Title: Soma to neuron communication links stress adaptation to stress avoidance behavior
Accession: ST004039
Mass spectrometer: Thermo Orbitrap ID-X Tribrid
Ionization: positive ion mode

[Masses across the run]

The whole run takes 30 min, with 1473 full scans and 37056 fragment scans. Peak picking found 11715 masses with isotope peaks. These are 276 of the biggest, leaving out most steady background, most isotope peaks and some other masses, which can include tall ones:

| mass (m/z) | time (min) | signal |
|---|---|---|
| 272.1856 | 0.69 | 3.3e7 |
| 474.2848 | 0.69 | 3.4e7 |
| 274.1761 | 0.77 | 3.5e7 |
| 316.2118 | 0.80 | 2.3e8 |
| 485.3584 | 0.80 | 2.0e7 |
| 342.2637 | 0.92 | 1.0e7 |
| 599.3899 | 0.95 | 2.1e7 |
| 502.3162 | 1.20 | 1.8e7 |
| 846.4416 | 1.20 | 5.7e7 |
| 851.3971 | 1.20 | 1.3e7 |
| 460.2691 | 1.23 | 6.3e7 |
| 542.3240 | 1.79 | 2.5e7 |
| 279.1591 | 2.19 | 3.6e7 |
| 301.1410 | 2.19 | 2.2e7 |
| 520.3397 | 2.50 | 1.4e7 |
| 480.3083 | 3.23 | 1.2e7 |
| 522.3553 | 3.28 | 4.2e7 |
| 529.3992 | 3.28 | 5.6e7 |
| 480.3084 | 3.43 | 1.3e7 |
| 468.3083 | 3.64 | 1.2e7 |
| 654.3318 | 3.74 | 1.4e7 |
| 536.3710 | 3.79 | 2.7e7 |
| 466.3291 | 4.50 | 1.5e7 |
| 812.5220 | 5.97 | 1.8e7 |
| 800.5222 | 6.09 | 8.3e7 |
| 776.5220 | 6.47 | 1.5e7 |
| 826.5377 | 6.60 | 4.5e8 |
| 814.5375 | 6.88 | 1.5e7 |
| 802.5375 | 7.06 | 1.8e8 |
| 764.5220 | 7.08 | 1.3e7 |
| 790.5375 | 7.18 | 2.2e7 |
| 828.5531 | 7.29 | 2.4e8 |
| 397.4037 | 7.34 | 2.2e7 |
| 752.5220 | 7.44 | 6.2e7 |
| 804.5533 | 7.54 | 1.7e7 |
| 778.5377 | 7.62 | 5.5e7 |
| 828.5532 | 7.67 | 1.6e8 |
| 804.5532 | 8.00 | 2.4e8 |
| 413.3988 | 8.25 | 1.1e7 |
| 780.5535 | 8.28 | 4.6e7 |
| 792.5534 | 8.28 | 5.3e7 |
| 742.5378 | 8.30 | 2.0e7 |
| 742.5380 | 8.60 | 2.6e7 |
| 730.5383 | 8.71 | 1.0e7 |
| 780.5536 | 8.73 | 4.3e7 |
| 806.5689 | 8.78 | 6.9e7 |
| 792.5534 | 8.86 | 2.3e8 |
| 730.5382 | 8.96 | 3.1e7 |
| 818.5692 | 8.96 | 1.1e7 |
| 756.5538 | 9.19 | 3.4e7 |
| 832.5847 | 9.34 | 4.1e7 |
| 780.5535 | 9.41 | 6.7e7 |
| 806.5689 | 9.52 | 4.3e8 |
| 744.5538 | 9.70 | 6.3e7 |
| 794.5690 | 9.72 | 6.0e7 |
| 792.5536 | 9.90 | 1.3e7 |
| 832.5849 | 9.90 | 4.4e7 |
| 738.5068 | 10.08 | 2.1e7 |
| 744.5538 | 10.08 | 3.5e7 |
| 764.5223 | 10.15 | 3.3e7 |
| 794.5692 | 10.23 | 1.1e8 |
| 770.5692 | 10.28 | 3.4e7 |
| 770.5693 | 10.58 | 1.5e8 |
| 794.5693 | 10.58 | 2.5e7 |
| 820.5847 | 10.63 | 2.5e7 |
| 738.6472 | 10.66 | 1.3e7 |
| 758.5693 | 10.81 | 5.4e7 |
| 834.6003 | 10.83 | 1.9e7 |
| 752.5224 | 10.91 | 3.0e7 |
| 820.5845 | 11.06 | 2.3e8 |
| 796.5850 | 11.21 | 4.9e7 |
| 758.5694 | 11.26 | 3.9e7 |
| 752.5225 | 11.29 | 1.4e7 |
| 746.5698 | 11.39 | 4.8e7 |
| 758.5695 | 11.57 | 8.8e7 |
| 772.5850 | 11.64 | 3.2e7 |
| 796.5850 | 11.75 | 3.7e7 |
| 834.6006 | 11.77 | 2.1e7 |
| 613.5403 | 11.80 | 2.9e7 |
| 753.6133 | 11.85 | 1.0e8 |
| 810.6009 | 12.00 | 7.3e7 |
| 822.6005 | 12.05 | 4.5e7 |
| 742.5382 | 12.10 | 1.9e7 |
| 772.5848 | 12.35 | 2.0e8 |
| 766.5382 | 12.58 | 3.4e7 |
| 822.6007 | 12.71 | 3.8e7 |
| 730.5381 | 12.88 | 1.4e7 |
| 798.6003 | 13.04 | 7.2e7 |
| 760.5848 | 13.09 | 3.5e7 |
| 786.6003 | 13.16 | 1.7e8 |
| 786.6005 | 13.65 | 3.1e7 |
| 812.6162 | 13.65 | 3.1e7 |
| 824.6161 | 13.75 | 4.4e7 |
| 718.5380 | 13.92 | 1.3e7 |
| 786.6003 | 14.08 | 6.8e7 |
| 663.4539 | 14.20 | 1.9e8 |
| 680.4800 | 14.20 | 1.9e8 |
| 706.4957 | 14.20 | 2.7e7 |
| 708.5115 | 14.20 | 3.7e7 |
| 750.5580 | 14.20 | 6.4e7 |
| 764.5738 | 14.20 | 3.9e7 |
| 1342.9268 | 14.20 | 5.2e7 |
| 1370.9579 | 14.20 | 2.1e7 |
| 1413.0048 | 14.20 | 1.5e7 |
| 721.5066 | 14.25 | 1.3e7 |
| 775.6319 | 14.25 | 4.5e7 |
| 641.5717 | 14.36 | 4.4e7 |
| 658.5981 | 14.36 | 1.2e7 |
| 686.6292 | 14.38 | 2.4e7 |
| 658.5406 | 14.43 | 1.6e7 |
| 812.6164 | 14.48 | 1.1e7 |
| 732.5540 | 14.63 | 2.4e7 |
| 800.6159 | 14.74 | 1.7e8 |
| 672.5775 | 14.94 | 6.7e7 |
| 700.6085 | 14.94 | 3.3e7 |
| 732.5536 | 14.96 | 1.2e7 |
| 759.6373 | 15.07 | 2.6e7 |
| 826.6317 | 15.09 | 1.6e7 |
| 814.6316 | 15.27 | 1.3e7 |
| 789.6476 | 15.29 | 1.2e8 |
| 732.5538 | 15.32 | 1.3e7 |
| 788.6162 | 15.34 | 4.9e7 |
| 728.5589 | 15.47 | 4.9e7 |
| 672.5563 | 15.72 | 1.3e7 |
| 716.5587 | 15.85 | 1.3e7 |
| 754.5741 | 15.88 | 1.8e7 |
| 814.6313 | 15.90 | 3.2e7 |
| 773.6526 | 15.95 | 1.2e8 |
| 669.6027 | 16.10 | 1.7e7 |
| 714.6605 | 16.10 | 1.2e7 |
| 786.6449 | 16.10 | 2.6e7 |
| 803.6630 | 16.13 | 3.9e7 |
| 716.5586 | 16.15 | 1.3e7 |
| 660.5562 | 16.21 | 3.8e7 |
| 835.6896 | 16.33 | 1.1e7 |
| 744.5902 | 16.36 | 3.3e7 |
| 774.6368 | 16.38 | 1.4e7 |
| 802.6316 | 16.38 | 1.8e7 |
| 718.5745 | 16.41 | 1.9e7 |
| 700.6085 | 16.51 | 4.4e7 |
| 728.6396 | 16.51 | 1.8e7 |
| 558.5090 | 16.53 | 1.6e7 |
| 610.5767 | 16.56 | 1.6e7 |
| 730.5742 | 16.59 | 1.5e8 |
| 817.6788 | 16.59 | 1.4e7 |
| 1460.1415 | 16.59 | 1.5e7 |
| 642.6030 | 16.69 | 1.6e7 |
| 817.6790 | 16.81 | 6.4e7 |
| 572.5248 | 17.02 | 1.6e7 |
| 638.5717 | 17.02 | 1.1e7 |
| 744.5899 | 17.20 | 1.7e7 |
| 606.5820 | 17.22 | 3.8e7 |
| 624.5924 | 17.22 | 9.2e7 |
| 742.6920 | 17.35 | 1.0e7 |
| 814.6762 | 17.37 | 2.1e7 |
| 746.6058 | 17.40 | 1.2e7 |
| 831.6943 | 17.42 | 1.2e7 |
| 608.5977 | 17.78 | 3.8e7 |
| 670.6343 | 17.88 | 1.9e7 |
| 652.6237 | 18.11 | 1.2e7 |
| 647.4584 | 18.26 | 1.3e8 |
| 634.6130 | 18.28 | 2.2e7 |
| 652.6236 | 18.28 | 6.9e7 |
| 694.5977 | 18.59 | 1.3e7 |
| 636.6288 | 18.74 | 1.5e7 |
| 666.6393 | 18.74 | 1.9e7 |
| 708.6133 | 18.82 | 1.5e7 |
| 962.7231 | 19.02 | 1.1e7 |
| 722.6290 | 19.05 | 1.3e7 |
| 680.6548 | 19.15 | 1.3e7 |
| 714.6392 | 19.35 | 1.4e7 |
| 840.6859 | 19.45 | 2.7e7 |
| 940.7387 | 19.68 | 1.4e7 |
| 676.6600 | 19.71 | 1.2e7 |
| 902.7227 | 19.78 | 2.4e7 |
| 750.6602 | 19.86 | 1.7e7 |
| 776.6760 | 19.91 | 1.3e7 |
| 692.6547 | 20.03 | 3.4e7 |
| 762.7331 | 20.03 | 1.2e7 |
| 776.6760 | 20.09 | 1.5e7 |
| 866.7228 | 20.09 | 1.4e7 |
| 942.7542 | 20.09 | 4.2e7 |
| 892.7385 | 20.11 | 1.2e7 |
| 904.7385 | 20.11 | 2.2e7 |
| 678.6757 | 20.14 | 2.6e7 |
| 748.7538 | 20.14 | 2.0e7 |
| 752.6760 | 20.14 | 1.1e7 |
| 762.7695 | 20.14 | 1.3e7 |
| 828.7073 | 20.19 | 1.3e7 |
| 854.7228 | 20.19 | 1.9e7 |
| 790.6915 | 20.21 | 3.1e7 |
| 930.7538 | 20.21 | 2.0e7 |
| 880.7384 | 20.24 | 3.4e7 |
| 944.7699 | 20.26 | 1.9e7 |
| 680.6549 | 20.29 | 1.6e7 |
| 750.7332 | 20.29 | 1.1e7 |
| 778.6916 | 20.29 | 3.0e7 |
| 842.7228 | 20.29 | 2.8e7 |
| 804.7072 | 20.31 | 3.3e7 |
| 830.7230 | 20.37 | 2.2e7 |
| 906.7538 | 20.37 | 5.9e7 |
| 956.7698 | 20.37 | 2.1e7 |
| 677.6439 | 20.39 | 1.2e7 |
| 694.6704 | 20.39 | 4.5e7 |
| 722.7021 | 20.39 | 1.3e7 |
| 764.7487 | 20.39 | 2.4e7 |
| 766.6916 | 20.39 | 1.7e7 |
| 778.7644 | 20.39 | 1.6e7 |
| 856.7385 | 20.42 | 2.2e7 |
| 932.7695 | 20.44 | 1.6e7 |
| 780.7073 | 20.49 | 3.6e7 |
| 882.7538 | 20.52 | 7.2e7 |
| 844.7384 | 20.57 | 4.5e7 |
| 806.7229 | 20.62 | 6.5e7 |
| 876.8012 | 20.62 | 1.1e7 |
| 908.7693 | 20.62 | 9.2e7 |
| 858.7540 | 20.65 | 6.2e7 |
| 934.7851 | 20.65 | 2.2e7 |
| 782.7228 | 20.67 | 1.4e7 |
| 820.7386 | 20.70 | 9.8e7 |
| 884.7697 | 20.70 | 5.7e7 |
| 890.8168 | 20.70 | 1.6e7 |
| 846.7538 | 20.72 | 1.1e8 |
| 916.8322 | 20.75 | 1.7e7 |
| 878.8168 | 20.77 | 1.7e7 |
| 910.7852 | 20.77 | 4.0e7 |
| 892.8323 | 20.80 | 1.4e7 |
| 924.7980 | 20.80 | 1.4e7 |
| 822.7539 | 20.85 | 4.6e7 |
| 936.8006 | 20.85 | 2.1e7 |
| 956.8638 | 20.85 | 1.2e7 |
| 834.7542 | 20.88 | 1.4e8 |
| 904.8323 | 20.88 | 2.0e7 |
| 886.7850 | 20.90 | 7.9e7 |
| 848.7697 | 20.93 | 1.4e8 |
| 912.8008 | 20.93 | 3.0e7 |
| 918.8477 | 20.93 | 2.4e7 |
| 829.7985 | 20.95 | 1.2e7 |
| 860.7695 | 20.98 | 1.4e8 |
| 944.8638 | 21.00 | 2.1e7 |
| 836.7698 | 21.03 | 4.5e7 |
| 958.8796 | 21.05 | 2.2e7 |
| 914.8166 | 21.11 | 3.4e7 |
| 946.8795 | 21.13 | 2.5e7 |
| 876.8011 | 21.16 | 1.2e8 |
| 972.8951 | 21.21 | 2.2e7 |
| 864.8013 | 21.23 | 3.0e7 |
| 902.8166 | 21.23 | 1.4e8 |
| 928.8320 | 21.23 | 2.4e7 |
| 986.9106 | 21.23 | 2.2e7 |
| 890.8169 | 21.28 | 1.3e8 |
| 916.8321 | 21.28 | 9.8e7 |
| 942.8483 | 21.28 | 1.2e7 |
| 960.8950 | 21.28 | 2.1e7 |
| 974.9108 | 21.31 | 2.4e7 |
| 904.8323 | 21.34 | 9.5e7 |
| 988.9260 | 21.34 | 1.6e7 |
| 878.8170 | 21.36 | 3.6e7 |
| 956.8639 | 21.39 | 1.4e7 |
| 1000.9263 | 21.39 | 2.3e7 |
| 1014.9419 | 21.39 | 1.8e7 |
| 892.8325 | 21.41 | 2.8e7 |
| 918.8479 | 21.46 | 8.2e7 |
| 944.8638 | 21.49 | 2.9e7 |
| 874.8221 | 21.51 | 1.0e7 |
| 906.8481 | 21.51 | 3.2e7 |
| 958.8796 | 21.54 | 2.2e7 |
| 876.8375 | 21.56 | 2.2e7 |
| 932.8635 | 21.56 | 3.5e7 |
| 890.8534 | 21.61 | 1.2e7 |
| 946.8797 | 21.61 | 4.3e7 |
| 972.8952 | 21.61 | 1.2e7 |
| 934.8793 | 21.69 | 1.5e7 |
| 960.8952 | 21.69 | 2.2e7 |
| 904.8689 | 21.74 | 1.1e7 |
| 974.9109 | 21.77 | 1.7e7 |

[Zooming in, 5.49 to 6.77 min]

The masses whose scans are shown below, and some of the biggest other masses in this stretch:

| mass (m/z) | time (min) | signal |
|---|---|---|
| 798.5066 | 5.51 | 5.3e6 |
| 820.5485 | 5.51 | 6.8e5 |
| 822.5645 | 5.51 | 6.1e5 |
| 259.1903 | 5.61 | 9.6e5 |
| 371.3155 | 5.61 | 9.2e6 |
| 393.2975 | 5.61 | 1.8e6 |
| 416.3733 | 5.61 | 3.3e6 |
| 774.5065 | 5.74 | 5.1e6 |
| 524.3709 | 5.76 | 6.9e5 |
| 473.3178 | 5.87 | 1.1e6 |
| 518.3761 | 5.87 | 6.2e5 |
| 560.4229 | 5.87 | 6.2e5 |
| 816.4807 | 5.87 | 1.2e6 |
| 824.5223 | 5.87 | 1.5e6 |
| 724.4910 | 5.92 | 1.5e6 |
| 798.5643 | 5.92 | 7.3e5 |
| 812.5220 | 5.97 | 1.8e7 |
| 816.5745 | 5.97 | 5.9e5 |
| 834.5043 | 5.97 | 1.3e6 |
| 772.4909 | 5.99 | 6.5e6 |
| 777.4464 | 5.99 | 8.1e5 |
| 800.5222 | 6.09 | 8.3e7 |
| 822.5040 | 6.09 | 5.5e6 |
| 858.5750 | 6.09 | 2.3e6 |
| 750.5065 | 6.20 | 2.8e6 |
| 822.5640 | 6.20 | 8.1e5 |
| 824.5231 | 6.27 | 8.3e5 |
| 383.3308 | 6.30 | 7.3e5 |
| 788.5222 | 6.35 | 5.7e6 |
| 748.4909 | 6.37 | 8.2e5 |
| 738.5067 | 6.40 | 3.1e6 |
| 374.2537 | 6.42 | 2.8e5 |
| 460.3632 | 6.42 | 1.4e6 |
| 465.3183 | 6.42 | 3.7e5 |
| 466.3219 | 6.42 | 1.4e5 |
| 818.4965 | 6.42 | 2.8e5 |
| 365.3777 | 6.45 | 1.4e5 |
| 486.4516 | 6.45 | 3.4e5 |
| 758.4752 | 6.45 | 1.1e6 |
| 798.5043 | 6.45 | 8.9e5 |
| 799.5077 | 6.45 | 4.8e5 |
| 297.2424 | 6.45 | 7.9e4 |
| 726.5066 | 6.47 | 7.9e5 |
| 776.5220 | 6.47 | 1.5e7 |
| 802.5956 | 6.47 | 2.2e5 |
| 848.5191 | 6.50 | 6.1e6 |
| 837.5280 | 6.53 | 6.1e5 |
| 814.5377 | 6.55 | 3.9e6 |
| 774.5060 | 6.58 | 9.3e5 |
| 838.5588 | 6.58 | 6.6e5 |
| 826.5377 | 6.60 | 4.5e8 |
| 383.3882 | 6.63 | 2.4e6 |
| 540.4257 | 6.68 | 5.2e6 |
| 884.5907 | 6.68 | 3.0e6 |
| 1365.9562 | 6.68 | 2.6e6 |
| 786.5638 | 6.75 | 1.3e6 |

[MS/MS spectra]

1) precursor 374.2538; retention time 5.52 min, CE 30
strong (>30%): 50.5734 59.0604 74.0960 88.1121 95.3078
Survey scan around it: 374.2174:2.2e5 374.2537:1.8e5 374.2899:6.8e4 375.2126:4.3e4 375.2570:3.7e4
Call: Best ion formula, uncertain: C19H36NO6+. A better scan would help confirm this. (p = 0.88) The spectrum may be mixed.
Annotated peaks:
- 74.0960: C4H12N+
- 88.1121: C5H14N+

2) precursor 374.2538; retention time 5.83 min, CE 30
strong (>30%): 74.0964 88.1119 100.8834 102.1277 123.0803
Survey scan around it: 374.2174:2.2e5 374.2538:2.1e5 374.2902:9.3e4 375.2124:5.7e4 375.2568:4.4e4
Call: Best ion formula, uncertain: C19H36NO6+. (p = 0.74) The spectrum may be mixed.
Annotated peaks:
- 74.0964: C4H12N+
- 88.1119: C5H14N+
- 102.1277: C6H16N+
- 123.0803: C8H11O+

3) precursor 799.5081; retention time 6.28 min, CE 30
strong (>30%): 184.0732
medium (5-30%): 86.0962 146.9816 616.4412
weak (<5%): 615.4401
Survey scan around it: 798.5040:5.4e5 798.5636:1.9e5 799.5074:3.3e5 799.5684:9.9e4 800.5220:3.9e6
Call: The ion is C44H74NNaO8P+. The selected precursor is its M+1 isotope peak. (p = 0.93)

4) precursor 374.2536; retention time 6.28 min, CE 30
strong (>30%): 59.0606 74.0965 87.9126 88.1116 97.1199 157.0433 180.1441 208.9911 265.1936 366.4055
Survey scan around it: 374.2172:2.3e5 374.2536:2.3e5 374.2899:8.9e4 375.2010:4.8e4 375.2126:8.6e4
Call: Best ion formula, uncertain: C19H36NO6+. A better scan would help confirm this. Much of the strong signal is not assigned to this ion. The spectrum may be mixed.

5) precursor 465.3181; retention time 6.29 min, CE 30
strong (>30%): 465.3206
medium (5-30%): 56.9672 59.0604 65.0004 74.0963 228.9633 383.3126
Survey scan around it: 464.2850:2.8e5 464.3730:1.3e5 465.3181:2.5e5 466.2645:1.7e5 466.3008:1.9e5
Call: Best ion formula, uncertain: C25H46NaO6+. A better scan would help confirm this.

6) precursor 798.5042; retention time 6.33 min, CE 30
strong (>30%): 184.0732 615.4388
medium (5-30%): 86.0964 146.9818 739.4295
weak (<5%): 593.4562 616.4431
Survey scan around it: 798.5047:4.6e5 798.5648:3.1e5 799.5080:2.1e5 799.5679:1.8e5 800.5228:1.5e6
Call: The ion is C44H74NNaO8P+. (p = 0.97).
Annotated peaks:
- 86.0964: C5H12N+
- 146.9818: C2H5NaO4P+
- 593.4562: C39H61O4+
- 739.4295: C41H65NaO8P+ loss of C3H9N

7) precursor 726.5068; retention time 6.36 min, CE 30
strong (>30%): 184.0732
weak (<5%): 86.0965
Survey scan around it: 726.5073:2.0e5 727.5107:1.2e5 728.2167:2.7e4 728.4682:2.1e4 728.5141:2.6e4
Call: phosphatidylcholine; PC 32:4; C40H72NO8P; [M+H]+.
Annotated peaks:
- 184.0732: C5H15NO4P+

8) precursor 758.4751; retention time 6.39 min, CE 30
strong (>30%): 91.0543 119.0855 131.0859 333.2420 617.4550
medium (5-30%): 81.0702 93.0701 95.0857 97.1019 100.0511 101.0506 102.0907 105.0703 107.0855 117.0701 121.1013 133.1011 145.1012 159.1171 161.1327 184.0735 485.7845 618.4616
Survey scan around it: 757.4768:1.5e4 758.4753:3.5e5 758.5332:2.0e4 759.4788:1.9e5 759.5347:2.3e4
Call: The ion is C43H69NO8P+. (p = 1.00).
Annotated peaks:
- 81.0702: C6H9+
- 91.0543: C7H7+
- 93.0701: C7H9+
- 95.0857: C7H11+
- 97.1019: C7H13+
- 102.0907: C5H12NO+
- 105.0703: C8H9+
- 107.0855: C8H11+
- 117.0701: C9H9+
- 119.0855: C9H11+
- 121.1013: C9H13+
- 131.0859: C10H11+
- 133.1011: C10H13+
- 145.1012: C11H13+
- 159.1171: C12H15+
- 161.1327: C12H17+
- 184.0735: C5H15NO4P+
- 333.2420: C21H33O3+
- 617.4550: C41H61O4+

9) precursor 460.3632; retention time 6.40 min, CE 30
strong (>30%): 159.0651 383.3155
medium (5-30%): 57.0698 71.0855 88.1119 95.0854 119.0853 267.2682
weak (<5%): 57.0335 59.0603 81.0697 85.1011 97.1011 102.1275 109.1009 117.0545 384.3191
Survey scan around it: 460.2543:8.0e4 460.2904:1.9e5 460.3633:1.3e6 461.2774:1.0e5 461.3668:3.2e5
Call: The ion is C25H50NO6+. (p = 0.99).
Annotated peaks:
- 57.0335: C3H5O+
- 57.0698: C4H9+
- 71.0855: C5H11+
- 95.0854: C7H11+
- 109.1009: C8H13+
- 119.0853: C9H11+
- 159.0651: C7H11O4+
- 267.2682: C18H35O+
- 383.3155: C23H43O4+ loss of C2H7NO2

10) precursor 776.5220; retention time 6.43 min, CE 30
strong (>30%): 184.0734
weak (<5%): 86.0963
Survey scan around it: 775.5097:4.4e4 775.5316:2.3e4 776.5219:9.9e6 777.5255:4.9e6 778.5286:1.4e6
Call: Ion C44H75NO8P+, likely [M+H]+ of C44H74NO8P; structure open. (p = 0.98).
Annotated peaks:
- 184.0734: C5H15NO4P+

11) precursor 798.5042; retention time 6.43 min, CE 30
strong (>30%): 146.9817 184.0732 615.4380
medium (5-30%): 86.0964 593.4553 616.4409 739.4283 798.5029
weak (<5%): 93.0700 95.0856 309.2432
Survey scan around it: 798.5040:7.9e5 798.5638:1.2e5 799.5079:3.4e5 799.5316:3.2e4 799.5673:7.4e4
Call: Comes out with scan 10, and together they fit one molecule, C44H74NO8P, as [M+H]+ there and [M+Na]+ here. The ion is then C44H74NNaO8P+.
Annotated peaks:
- 86.0964: C5H12N+
- 146.9817: C2H5NaO4P+
- 593.4553: C39H61O4+
- 739.4283: C41H65NaO8P+ loss of C3H9N
- 798.5029: precursor

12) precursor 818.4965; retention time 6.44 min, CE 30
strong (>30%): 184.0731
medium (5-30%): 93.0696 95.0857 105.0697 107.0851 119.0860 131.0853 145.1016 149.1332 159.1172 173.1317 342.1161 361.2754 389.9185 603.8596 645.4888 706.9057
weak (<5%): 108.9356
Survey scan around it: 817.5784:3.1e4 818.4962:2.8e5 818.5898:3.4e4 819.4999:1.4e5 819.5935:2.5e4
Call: Low-mass fragments fit 173.1317 C13H17+, 131.0853 C10H11+, 107.0851 C8H11+, 105.0697 C8H9+, 95.0857 C7H11+, 93.0696 C7H9+. No confident formula. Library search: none.

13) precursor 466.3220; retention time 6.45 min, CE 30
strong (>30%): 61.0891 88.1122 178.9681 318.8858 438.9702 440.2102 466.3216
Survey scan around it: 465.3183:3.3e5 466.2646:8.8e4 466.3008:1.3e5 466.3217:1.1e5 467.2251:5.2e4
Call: Best ion formula, uncertain: C25H46NaO6+. The selected precursor is its M+1 isotope peak. The spectrum may be mixed.

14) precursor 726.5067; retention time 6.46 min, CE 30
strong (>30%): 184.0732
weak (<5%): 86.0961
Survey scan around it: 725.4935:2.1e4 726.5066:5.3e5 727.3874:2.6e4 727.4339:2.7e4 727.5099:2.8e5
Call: Ion C40H73NO8P+, likely [M+H]+ of C40H72NO8P; structure open. (p = 0.95).
Annotated peaks:
- 184.0732: C5H15NO4P+

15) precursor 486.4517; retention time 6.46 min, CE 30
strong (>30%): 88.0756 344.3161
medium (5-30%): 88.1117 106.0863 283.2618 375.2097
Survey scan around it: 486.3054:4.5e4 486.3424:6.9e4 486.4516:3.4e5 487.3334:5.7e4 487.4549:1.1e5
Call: Best ion formula, uncertain: C29H60NO4+. (p = 0.51).
Annotated peaks:
- 88.0756: C4H10NO+
- 88.1117: C5H14N+
- 106.0863: C4H12NO2+
- 283.2618: C18H35O2+
- 344.3161: C20H42NO3+

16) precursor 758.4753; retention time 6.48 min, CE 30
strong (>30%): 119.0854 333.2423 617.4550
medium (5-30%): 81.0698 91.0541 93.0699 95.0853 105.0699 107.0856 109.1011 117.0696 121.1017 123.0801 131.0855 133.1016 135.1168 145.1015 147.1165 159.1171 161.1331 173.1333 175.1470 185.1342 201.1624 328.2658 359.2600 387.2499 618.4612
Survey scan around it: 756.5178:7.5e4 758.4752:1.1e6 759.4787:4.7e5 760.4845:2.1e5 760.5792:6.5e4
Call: Level 3: PE 38:9 | C43H68NO8P | [M+H]+. Only the total of carbons and double bonds is known.
Annotated peaks:
- 81.0698: C6H9+
- 91.0541: C7H7+
- 93.0699: C7H9+
- 95.0853: C7H11+
- 105.0699: C8H9+
- 107.0856: C8H11+
- 109.1011: C8H13+
- 117.0696: C9H9+
- 119.0854: C9H11+
- 121.1017: C9H13+
- 123.0801: C8H11O+
- 131.0855: C10H11+
- 133.1016: C10H13+
- 135.1168: C10H15+
- 145.1015: C11H13+
- 147.1165: C11H15+
- 159.1171: C12H15+
- 161.1331: C12H17+
- 175.1470: C13H19+
- 333.2423: C21H33O3+
- 359.2600: C26H33N+•
- 387.2499: C17H40O7P+
- 617.4550: C41H61O4+

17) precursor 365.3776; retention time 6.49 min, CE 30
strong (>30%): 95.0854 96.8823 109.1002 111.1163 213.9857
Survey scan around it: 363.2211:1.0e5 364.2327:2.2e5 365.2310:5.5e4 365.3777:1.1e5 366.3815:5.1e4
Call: The ion is C25H49O+. This ion alone may not settle the call. (p = 0.95).
Annotated peaks:
- 95.0854: C7H11+
- 109.1002: C8H13+
- 111.1163: C8H15+

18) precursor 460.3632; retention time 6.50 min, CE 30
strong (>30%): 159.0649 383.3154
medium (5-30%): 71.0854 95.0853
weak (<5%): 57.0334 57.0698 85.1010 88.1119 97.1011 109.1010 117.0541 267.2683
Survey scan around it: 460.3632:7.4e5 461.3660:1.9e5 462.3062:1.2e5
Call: The ion is C25H50NO6+. (p = 0.99).
Annotated peaks:
- 57.0334: C3H5O+
- 57.0698: C4H9+
- 71.0854: C5H11+
- 95.0853: C7H11+
- 109.1010: C8H13+
- 159.0649: C7H11O4+
- 267.2683: C18H35O+
- 383.3154: C23H43O4+ loss of C2H7NO2

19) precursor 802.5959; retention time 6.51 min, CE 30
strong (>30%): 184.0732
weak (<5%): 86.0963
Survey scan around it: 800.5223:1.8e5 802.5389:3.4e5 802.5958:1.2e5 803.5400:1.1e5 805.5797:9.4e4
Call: [M+H]+ of PC 36:2;O, C44H84NO9P. (p = 0.92).
Annotated peaks:
- 184.0732: C5H15NO4P+

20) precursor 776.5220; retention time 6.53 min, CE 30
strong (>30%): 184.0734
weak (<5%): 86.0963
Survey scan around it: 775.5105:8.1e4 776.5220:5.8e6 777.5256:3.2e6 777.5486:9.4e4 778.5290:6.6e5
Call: Ion C44H75NO8P+, likely [M+H]+ of C44H74NO8P; structure open. (p = 0.98).
Annotated peaks:
- 184.0734: C5H15NO4P+

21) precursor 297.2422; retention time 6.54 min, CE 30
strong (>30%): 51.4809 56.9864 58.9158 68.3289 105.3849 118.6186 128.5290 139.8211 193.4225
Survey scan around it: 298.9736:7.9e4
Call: Best ion formula, uncertain: C18H33O3+. A better scan would help confirm this. Much of the strong signal is not assigned to this ion.

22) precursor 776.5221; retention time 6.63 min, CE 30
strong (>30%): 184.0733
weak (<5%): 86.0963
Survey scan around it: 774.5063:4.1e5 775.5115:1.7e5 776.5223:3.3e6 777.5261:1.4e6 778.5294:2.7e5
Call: Ion C44H75NO8P+, likely [M+H]+ of C44H74NO8P; structure open. (p = 0.98).
Annotated peaks:
- 184.0733: C5H15NO4P+

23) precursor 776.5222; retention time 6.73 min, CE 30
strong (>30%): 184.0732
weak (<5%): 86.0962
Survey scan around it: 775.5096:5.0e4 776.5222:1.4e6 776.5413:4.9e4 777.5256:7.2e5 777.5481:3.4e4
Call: Ion C44H75NO8P+, likely [M+H]+ of C44H74NO8P; structure open. (p = 0.98).
Annotated peaks:
- 184.0732: C5H15NO4P+

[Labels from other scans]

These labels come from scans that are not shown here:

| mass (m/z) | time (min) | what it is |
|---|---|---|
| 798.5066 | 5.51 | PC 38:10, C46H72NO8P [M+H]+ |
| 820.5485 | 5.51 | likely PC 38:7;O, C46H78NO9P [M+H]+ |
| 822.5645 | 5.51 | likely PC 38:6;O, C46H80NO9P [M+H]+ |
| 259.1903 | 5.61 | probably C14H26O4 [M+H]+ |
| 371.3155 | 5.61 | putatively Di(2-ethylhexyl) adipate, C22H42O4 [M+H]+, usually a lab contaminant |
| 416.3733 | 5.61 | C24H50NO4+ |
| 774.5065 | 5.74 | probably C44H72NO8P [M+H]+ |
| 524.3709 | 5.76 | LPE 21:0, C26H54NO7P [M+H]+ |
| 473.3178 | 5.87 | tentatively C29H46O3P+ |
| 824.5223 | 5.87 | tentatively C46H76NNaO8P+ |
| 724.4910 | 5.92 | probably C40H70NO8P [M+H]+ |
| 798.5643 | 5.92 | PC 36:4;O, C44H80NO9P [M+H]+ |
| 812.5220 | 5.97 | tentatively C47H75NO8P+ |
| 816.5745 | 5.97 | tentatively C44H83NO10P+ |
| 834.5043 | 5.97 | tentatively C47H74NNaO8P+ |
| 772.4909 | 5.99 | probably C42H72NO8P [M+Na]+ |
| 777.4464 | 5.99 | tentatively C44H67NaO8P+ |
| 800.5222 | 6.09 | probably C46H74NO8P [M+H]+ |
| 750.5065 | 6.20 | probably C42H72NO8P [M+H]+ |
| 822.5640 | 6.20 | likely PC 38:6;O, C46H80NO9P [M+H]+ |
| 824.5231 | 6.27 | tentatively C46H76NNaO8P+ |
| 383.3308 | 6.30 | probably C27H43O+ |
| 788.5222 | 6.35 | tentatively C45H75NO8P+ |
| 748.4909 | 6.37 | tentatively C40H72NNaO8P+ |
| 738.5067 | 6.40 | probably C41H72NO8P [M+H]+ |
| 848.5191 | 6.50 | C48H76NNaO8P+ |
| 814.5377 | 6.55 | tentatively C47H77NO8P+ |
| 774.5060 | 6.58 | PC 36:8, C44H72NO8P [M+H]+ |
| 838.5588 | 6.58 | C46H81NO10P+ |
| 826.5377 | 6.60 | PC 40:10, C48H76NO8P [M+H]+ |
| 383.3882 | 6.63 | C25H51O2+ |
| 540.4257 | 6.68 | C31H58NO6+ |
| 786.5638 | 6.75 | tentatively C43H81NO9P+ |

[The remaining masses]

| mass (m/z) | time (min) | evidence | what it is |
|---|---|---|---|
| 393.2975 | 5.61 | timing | probably [M+Na]+ of the molecule that gives 371.3155 (putatively Di(2-ethylhexyl) adipate), usually a lab contaminant |
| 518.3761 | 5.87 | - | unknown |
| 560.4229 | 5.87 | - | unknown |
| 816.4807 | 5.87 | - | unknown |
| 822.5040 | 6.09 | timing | probably [M+Na]+ of the molecule that gives 800.5222 (C46H74NO8P) |
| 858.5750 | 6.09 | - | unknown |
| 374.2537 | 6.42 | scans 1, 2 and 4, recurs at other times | tentatively C19H36NO6+ (the spectrum may be mixed) (perhaps background, or a peak's tail) |
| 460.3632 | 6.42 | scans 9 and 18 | C25H50NO6+ |
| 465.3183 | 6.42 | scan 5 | tentatively C25H46NaO6+ |
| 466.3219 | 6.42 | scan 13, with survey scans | probably an isotope peak of 465.3183 |
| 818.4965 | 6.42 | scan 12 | unknown |
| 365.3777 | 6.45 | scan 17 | probably C25H49O+ |
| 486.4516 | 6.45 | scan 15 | tentatively C29H60NO4+ |
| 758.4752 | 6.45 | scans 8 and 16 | PE 38:9, C43H68NO8P [M+H]+ |
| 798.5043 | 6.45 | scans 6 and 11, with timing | probably [M+Na]+ of the molecule that gives 776.5220 (C44H74NO8P) |
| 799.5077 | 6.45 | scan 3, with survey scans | probably an isotope peak of 798.5043 |
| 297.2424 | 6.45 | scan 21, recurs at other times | tentatively C18H33O3+ (the spectrum may be mixed) (perhaps background, or a peak's tail) |
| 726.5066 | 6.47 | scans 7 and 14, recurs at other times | PC 32:4, C40H72NO8P [M+H]+ (perhaps background, or a peak's tail) |
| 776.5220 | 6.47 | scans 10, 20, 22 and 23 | probably C44H74NO8P [M+H]+ |
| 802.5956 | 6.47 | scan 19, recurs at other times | PC 36:2;O, C44H84NO9P [M+H]+ (perhaps background, or a peak's tail) |
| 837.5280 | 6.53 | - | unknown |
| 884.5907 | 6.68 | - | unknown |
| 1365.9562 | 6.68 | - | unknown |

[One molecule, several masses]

- At 5.61 min, 2 masses probably come from one molecule, putatively Di(2-ethylhexyl) adipate (C22H42O4), usually a lab contaminant: 371.3155 [M+H]+ and 393.2975 [M+Na]+.
- At 6.09 min, 2 masses probably come from one molecule, C46H74NO8P: 800.5222 [M+H]+ and 822.5040 [M+Na]+.
- At 6.47 min, 2 masses probably come from one molecule, C44H74NO8P: 776.5220 [M+H]+ and 798.5043 [M+Na]+.